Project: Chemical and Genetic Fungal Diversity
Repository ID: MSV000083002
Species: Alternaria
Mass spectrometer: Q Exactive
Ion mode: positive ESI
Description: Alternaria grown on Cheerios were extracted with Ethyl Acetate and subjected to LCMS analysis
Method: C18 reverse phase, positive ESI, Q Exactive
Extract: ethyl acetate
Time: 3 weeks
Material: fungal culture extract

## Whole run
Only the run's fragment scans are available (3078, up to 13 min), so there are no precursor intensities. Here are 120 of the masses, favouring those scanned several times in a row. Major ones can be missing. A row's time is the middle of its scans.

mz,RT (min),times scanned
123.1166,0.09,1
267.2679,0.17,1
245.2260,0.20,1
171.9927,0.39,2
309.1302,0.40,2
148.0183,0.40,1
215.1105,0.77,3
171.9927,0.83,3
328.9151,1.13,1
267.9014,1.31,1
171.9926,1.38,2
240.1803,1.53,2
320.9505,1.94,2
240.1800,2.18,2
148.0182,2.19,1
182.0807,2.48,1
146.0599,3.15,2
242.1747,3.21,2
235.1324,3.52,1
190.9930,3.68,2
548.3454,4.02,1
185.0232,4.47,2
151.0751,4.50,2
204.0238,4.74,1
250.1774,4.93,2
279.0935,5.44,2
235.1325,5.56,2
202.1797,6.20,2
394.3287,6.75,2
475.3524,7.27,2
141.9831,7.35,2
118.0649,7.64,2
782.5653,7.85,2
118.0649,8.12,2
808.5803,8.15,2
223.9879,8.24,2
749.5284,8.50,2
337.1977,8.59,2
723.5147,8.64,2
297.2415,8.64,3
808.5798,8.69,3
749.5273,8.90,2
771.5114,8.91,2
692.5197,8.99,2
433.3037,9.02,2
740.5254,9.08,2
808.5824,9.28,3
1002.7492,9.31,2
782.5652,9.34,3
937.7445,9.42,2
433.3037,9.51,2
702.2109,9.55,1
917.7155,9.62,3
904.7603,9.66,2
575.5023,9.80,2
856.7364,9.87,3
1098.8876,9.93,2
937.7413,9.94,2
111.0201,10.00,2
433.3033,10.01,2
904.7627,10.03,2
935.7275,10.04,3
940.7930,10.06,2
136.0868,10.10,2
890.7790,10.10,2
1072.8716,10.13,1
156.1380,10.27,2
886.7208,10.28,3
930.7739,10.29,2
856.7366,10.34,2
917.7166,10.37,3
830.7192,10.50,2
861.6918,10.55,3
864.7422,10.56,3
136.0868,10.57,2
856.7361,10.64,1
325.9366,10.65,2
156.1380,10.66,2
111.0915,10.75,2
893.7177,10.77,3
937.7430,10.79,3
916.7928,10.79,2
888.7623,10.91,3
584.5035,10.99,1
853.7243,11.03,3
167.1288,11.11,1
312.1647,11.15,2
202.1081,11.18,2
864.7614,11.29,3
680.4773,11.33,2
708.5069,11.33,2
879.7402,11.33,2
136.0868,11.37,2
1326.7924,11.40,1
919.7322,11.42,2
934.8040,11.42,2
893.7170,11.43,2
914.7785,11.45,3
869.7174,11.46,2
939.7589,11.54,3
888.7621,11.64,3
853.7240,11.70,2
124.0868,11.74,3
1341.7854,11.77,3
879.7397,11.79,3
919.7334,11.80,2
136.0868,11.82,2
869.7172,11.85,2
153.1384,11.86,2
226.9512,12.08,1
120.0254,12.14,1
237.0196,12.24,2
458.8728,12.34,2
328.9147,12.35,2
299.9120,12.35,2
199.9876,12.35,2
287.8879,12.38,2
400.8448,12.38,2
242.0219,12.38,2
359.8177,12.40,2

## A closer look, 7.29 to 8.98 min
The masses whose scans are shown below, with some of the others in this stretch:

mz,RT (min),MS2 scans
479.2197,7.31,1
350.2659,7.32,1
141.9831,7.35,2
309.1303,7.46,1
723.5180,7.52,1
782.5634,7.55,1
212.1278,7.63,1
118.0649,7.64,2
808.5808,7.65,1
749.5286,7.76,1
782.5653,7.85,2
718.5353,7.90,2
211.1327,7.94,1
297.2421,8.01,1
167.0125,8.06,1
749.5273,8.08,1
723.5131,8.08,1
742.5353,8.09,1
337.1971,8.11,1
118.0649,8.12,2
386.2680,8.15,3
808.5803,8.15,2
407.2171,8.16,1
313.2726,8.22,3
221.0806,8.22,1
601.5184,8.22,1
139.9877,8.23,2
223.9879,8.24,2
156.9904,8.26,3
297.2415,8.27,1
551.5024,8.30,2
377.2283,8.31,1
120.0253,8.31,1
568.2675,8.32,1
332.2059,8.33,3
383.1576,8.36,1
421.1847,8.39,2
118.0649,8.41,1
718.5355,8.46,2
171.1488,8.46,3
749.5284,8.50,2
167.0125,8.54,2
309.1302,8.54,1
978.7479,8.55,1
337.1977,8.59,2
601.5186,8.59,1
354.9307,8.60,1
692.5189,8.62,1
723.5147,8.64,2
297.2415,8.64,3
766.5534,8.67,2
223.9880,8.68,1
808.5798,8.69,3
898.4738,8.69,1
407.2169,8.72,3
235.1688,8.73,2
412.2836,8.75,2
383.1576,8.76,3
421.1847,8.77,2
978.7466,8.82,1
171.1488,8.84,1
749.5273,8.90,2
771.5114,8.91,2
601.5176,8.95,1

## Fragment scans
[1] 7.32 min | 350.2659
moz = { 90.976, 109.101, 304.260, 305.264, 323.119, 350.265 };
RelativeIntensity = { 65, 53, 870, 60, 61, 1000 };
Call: Composition C19H37NNaO3+; not identified further. This ion alone may not settle the call. Estimated probability 0.93.
Peak formulas, by exact mass:
  109.101 = C8H13+
  304.260 = C18H35NNaO+ loss of CH2O2
  350.265 = C19H37NNaO3+ precursor

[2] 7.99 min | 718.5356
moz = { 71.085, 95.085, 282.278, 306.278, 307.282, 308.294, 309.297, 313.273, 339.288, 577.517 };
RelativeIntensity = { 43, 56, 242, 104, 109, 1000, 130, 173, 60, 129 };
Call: Likely formula C39H76NO8P ([M+H]+, ion C39H77NO8P+). Estimated probability 0.85. Likely class: Glycerophospholipids.
Peak formulas, by exact mass:
  71.085 = C5H11+
  95.085 = C7H11+
  282.278 = C18H36NO+
  306.278 = C20H36NO+
  308.294 = C20H38NO+
  313.273 = C19H37O3+
  339.288 = C21H39O3+
  577.517 = C37H69O4+ loss of C2H8NO4P

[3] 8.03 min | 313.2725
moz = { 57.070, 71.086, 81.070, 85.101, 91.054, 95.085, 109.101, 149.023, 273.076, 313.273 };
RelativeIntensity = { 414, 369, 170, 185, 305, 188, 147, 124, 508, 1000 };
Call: Composition C19H37O3+; not identified further. Estimated probability 1.00.
Peak formulas, by exact mass:
  57.070 = C4H9+
  71.086 = C5H11+
  81.070 = C6H9+
  85.101 = C6H13+
  91.054 = C7H7+
  95.085 = C7H11+
  109.101 = C8H13+
  313.273 = C19H37O3+ precursor

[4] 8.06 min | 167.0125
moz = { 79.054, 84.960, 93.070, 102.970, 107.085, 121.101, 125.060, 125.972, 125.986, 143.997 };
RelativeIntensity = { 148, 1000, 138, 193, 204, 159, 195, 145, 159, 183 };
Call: Likely inorganic or metal-containing ion. This scan alone may not settle the call. Estimated probability 0.78.

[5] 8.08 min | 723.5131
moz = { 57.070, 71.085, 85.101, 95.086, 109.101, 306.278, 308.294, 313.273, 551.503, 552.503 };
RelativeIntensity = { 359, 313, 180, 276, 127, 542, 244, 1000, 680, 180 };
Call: Tentative composition C38H76O10P+.
Peak formulas, by exact mass:
  57.070 = C4H9+
  71.085 = C5H11+
  85.101 = C6H13+
  95.086 = C7H11+
  109.101 = C8H13+
  313.273 = C19H37O3+
  551.503 = C35H67O4+ loss of C3H9O6P

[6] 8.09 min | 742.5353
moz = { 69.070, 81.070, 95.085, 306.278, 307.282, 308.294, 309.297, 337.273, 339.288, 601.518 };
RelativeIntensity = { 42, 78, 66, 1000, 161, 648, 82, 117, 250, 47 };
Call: Tentatively LNAPE 18:1/N-18:2, CCCCCC=CCC=CCCCCCCCC(=O)NCCOP(=O)(O)OCC(O)COC(=O)CCCCCCCC=CCCCCCCCC or a related isomer (C41H76NO8P, [M+H]+). Estimated probability 0.56.
Peak formulas, by exact mass:
  69.070 = C5H9+
  81.070 = C6H9+
  95.085 = C7H11+
  306.278 = C20H36NO+
  308.294 = C20H38NO+
  337.273 = C21H37O3+
  339.288 = C21H39O3+
  601.518 = C39H69O4+ loss of C2H8NO4P

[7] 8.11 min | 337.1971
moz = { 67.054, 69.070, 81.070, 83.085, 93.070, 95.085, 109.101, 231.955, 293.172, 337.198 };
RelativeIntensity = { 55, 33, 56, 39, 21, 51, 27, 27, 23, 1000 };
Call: Low-mass fragments fit 109.101 C8H13+, 95.085 C7H11+, 93.070 C7H9+, 83.085 C6H11+, 81.070 C6H9+, 69.070 C5H9+, 67.054 C5H7+. No confident formula. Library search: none.

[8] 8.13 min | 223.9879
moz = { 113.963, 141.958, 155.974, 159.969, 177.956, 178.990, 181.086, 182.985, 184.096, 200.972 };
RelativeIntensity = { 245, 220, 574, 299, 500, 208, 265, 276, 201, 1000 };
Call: Likely inorganic or metal-containing ion. Estimated probability 0.80.

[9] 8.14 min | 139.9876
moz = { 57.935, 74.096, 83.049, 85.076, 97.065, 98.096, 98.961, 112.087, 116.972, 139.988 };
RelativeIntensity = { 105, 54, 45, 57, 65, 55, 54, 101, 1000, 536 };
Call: No confident formula. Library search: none.

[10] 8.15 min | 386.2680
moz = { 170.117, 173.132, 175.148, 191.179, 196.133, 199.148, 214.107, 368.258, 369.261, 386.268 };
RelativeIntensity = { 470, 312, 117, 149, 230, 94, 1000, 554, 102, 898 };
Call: Likely formula C24H35NO3 ([M+H]+, ion C24H36NO3+). Estimated probability 0.92.
Peak formulas, by exact mass:
  170.117 = C9H16NO2+
  173.132 = C13H17+
  175.148 = C13H19+
  191.179 = C14H23+ loss of C10H13NO3
  196.133 = C11H18NO2+ loss of C13H18O
  199.148 = C15H19+ loss of C9H17NO3
  368.258 = C24H34NO2+ loss of H2O
  386.268 = C24H36NO3+ precursor

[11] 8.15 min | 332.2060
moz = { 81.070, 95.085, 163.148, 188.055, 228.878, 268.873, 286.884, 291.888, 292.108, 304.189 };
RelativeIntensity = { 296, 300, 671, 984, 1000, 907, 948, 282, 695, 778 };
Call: Low-mass fragments fit 163.148 C12H19+, 95.085 C7H11+, 81.070 C6H9+. No confident formula. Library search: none.

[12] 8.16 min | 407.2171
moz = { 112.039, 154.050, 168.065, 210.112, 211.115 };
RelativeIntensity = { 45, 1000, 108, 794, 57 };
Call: Low-mass fragments fit 168.065 C8H10NO3+, 154.050 C7H8NO3+. No confident formula. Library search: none.

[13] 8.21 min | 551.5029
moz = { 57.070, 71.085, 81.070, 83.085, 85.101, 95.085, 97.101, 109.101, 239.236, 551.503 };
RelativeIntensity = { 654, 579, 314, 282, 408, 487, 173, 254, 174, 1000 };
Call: Tentative composition C35H67O4+.
Peak formulas, by exact mass:
  57.070 = C4H9+
  71.085 = C5H11+
  81.070 = C6H9+
  83.085 = C6H11+
  85.101 = C6H13+
  95.085 = C7H11+
  97.101 = C7H13+
  109.101 = C8H13+
  239.236 = C16H31O+
  551.503 = C35H67O4+ precursor

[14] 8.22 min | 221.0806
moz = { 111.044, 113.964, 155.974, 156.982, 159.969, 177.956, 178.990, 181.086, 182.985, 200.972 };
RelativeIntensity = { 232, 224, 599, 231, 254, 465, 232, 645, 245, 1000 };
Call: Composition C12H13O4+; not identified further. This scan alone may not settle the call. Much of the strong signal is not assigned to this ion.

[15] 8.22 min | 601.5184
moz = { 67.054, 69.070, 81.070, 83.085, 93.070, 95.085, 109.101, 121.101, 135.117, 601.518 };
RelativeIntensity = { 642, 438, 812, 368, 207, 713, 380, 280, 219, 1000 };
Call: Likely formula C39H70O5 ([M+H-H2O]+, ion C39H69O4+). Estimated probability 0.91.
Peak formulas, by exact mass:
  67.054 = C5H7+
  69.070 = C5H9+
  81.070 = C6H9+
  83.085 = C6H11+
  93.070 = C7H9+
  95.085 = C7H11+
  109.101 = C8H13+
  121.101 = C9H13+
  135.117 = C10H15+
  601.518 = C39H69O4+ precursor

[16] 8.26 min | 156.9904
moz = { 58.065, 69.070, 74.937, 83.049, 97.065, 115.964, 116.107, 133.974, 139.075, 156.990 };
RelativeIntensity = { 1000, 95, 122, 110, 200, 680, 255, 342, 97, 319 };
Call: No confident formula. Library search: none.

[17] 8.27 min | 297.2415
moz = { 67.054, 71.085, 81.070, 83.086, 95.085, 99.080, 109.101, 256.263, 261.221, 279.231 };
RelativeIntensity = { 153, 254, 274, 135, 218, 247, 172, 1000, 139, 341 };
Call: Composition C18H33O3+; not identified further. Estimated probability 1.00.
Peak formulas, by exact mass:
  67.054 = C5H7+
  71.085 = C5H11+
  81.070 = C6H9+
  83.086 = C6H11+
  95.085 = C7H11+
  99.080 = C6H11O+ loss of C12H22O2
  109.101 = C8H13+ loss of C10H20O3
  261.221 = C18H29O+ loss of 2 H2O
  279.231 = C18H31O2+ loss of H2O

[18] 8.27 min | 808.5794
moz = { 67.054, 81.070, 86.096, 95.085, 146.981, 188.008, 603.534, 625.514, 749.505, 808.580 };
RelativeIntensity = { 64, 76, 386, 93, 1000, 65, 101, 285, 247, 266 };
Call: Likely formula C44H84NO8P ([M+Na]+, ion C44H84NNaO8P+). Estimated probability 0.71.
Peak formulas, by exact mass:
  67.054 = C5H7+
  81.070 = C6H9+
  86.096 = C5H12N+
  95.085 = C7H11+
  146.981 = C2H5NaO4P+
  188.008 = C4H8NNaO4P+
  603.534 = C39H71O4+
  808.580 = C44H84NNaO8P+ precursor

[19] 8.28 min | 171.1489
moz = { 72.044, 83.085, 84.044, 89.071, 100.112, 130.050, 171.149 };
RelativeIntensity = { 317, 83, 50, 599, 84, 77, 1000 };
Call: [M+H]+ of C9H18N2O; best candidate, uncertain: 3-Cyclohexyl-1,1-dimethylurea, CN(C)C(=O)NC1CCCCC1. Estimated probability 0.64.
Possible structures for C9H18N2O [M+H]+ (probability):
  0.64 3-Cyclohexyl-1,1-dimethylurea, CN(C)C(=O)NC1CCCCC1
  0.36 something else
Peak formulas, by exact mass:
  72.044 = C3H6NO+ loss of C6H13N
  83.085 = C6H11+ loss of C3H8N2O
  84.044 = C4H6NO+ loss of C5H13N
  89.071 = C3H9N2O+ loss of C6H10
  100.112 = C6H14N+ loss of C3H5NO
  171.149 = C9H19N2O+ precursor

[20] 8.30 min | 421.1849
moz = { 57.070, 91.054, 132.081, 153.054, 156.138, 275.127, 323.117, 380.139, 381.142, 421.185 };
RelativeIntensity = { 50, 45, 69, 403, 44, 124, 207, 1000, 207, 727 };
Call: Likely formula C22H28O8 ([M+H]+, ion C22H29O8+). Much of the strong signal is not assigned to this ion.

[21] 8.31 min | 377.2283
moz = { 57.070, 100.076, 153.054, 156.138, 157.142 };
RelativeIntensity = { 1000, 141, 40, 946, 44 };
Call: Low-mass fragments fit 156.138 C9H18NO+, 100.076 C5H10NO+, 57.070 C4H9+. Ranked ion formulas (unconfirmed): C17H33N2O7+ 0.42. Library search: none.

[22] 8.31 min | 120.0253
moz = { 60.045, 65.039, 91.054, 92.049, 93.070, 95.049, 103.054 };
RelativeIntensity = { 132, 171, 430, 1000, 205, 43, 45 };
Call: No confident formula. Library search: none.

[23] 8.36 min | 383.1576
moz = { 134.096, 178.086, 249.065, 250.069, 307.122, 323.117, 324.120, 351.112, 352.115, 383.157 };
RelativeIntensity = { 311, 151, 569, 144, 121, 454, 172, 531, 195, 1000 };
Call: Low-mass fragments fit 134.096 C9H12N+. No confident formula. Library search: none.

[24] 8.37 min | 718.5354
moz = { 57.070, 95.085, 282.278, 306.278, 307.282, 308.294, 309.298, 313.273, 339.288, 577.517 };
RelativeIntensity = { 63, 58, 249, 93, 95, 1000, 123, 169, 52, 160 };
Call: Likely formula C39H76NO8P ([M+H]+, ion C39H77NO8P+). Estimated probability 0.85. Likely class: Glycerophospholipids.
Peak formulas, by exact mass:
  57.070 = C4H9+
  95.085 = C7H11+
  282.278 = C18H36NO+
  306.278 = C20H36NO+
  308.294 = C20H38NO+
  313.273 = C19H37O3+
  339.288 = C21H39O3+
  577.517 = C37H69O4+ loss of C2H8NO4P

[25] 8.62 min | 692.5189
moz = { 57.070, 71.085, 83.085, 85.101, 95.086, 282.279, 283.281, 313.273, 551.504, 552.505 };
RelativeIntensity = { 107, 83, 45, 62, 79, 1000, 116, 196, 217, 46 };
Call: Likely the lipid PE 32:0 (C37H74NO8P, [M+H]+). Estimated probability 0.77.
Peak formulas, by exact mass:
  57.070 = C4H9+
  71.085 = C5H11+
  83.085 = C6H11+
  85.101 = C6H13+
  95.086 = C7H11+
  282.279 = C18H36NO+
  313.273 = C19H37O3+
  551.504 = C35H67O4+ loss of C2H8NO4P

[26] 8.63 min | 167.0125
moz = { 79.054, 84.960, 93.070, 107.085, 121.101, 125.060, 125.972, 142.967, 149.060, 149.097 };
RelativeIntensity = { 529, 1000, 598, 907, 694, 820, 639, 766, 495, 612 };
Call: No confident formula. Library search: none.

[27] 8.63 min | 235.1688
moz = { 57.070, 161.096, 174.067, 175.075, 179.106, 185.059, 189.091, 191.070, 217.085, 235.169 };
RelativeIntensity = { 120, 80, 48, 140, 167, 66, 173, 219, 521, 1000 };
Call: Likely formula C15H22O2 ([M+H]+, ion C15H23O2+).

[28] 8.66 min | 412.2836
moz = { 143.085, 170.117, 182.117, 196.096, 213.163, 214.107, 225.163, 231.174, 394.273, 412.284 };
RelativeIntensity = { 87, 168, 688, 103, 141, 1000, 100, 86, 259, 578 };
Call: Composition C26H38NO3+; not identified further. Estimated probability 0.99.
Peak formulas, by exact mass:
  143.085 = C11H11+
  170.117 = C9H16NO2+
  182.117 = C10H16NO2+
  196.096 = C10H14NO3+
  213.163 = C16H21+ loss of C10H17NO3
  225.163 = C17H21+ loss of C9H17NO3
  231.174 = C16H23O+ loss of C10H15NO2
  394.273 = C26H36NO2+ loss of H2O
  412.284 = C26H38NO3+ precursor

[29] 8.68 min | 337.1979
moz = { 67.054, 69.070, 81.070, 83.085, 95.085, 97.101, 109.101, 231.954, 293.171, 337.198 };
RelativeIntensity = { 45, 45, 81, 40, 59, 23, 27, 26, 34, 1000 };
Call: Low-mass fragments fit 109.101 C8H13+, 97.101 C7H13+, 95.085 C7H11+, 83.085 C6H11+, 81.070 C6H9+, 69.070 C5H9+, 67.054 C5H7+. Ranked ion formulas (unconfirmed): C17H30NaO5+ 0.15. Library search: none.

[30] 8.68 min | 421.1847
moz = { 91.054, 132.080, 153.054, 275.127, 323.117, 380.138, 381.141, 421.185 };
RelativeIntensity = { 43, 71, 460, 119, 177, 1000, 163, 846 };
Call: Likely formula C22H28O8 ([M+H]+, ion C22H29O8+).

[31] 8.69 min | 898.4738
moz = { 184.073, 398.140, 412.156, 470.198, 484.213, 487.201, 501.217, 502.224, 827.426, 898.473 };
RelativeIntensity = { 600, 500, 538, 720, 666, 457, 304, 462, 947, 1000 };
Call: No confident formula. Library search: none.

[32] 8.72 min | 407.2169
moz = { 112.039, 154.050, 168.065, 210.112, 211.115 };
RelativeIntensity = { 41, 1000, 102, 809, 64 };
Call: Low-mass fragments fit 168.065 C8H10NO3+, 154.050 C7H8NO3+. No confident formula. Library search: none.

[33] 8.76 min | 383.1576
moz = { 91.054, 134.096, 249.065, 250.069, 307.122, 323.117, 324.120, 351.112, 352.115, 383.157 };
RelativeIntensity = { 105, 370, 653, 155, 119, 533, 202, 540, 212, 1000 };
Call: Tentatively Benzomalvin-A, CN1C(=O)c2ccccc2-n2c(nc3ccccc3c2=O)C1Cc1ccccc1 or a related isomer (C24H19N3O2, [M+H]+). The selected precursor is its M+1 isotope peak. Estimated probability 0.51.

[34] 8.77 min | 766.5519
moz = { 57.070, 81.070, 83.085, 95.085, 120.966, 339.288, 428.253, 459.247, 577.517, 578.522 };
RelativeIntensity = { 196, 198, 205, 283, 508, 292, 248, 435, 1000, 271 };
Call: Low-mass fragments fit 95.085 C7H11+, 83.085 C6H11+, 81.070 C6H9+, 57.070 C4H9+. No confident formula. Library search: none.

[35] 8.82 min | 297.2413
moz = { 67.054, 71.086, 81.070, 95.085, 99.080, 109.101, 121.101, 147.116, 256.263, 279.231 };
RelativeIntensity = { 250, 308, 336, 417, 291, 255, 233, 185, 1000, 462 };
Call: Composition C18H33O3+; not identified further. Estimated probability 1.00.
Peak formulas, by exact mass:
  67.054 = C5H7+
  71.086 = C5H11+
  81.070 = C6H9+
  95.085 = C7H11+
  99.080 = C6H11O+ loss of C12H22O2
  109.101 = C8H13+ loss of C10H20O3
  121.101 = C9H13+ loss of C9H20O3
  147.116 = C11H15+
  279.231 = C18H31O2+ loss of H2O

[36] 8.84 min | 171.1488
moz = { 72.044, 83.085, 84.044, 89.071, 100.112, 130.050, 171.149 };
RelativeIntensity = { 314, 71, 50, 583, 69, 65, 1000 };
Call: [M+H]+ of C9H18N2O; best candidate, uncertain: 3-Cyclohexyl-1,1-dimethylurea, CN(C)C(=O)NC1CCCCC1. Estimated probability 0.52.
Possible structures for C9H18N2O [M+H]+ (probability):
  0.52 3-Cyclohexyl-1,1-dimethylurea, CN(C)C(=O)NC1CCCCC1
  0.48 something else
Peak formulas, by exact mass:
  72.044 = C3H6NO+ loss of C6H13N
  83.085 = C6H11+ loss of C3H8N2O
  84.044 = C4H6NO+ loss of C5H13N
  89.071 = C3H9N2O+ loss of C6H10
  100.112 = C6H14N+ loss of C3H5NO
  171.149 = C9H19N2O+ precursor

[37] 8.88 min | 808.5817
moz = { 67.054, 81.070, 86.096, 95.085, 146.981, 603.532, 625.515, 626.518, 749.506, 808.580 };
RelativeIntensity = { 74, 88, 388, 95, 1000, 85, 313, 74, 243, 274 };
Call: Likely formula C44H84NO8P ([M+Na]+, ion C44H84NNaO8P+). Estimated probability 0.70.
Peak formulas, by exact mass:
  67.054 = C5H7+
  81.070 = C6H9+
  86.096 = C5H12N+
  95.085 = C7H11+
  146.981 = C2H5NaO4P+
  749.506 = C41H75NaO8P+ loss of C3H9N
  808.580 = C44H84NNaO8P+ precursor

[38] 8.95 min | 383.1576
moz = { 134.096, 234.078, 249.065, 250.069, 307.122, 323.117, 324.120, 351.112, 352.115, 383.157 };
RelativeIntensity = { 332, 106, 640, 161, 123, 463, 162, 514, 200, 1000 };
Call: Low-mass fragments fit 134.096 C9H12N+. No confident formula. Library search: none.

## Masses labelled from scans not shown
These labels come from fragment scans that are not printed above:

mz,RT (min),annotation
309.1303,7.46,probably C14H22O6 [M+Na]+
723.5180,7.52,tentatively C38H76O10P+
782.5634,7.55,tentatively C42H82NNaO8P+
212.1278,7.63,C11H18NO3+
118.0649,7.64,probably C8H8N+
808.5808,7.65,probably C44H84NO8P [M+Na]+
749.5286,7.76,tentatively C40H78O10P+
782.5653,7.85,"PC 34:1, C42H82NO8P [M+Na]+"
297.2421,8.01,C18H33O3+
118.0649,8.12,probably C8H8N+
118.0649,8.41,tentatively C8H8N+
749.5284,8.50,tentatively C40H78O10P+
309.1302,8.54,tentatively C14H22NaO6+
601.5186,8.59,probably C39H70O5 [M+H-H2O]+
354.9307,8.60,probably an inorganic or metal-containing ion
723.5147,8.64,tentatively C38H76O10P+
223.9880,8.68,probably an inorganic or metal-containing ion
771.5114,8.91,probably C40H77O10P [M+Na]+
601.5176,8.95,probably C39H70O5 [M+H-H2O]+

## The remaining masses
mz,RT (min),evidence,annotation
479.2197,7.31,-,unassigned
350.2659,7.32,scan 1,probably C19H37NNaO3+
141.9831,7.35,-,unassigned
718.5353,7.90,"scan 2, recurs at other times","probably C39H76NO8P [M+H]+ (perhaps background, or a peak's tail)"
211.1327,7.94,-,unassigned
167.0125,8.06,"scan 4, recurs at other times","probably an inorganic or metal-containing ion (perhaps background, or a peak's tail)"
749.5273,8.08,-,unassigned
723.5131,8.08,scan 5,tentatively C38H76O10P+
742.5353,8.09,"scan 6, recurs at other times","tentatively LNAPE 18:1/N-18:2 or an isomer, C41H76NO8P [M+H]+ (perhaps background, or a peak's tail)"
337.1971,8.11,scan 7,unassigned
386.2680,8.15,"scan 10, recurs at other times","probably C24H35NO3 [M+H]+ (perhaps background, or a peak's tail)"
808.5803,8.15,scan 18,probably C44H84NO8P [M+Na]+
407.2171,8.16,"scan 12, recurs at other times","unassigned (perhaps background, or a peak's tail)"
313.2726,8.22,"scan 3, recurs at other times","C19H37O3+ (perhaps background, or a peak's tail)"
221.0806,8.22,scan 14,probably C12H13O4+ (the spectrum may be mixed)
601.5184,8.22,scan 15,probably C39H70O5 [M+H-H2O]+
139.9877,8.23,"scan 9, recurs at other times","unassigned (perhaps background, or a peak's tail)"
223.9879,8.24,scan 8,probably an inorganic or metal-containing ion
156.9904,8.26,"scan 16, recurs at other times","unassigned (perhaps background, or a peak's tail)"
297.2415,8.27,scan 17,C18H33O3+
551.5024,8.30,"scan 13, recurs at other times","tentatively C35H67O4+ (perhaps background, or a peak's tail)"
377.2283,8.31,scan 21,unassigned
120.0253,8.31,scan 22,unassigned
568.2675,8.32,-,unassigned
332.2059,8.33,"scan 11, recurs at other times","unassigned (perhaps background, or a peak's tail)"
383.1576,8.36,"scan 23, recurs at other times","unassigned (perhaps background, or a peak's tail)"
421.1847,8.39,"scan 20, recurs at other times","probably C22H28O8 [M+H]+ (the spectrum may be mixed) (perhaps background, or a peak's tail)"
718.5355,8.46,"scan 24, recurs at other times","probably C39H76NO8P [M+H]+ (perhaps background, or a peak's tail)"
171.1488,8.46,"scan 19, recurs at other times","tentatively 3-Cyclohexyl-1,1-dimethylurea, C9H18N2O [M+H]+ (perhaps background, or a peak's tail)"
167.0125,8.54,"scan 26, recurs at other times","unassigned (perhaps background, or a peak's tail)"
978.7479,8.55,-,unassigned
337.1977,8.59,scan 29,unassigned
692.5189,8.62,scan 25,"likely PE 32:0, C37H74NO8P [M+H]+"
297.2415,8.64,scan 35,C18H33O3+
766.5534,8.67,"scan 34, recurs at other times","unassigned (perhaps background, or a peak's tail)"
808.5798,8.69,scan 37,probably C44H84NO8P [M+Na]+
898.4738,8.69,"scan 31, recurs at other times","unassigned (perhaps background, or a peak's tail)"
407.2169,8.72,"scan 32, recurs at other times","unassigned (perhaps background, or a peak's tail)"
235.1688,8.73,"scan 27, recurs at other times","probably C15H22O2 [M+H]+ (perhaps background, or a peak's tail)"
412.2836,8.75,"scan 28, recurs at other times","C26H38NO3+ (perhaps background, or a peak's tail)"
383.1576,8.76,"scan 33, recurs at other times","perhaps an isotope peak of C24H20N3O2+ (perhaps background, or a peak's tail)"
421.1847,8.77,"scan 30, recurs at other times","probably C22H28O8 [M+H]+ (perhaps background, or a peak's tail)"
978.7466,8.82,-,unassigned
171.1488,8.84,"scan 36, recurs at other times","tentatively 3-Cyclohexyl-1,1-dimethylurea, C9H18N2O [M+H]+ (perhaps background, or a peak's tail)"
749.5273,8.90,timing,probably [M+H]+ of the molecule that gives 771.5114 (C40H77O10P)

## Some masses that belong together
- At 8.91 min, 2 masses probably come from one molecule, C40H77O10P: 771.5114 [M+Na]+ and 749.5273 [M+H]+.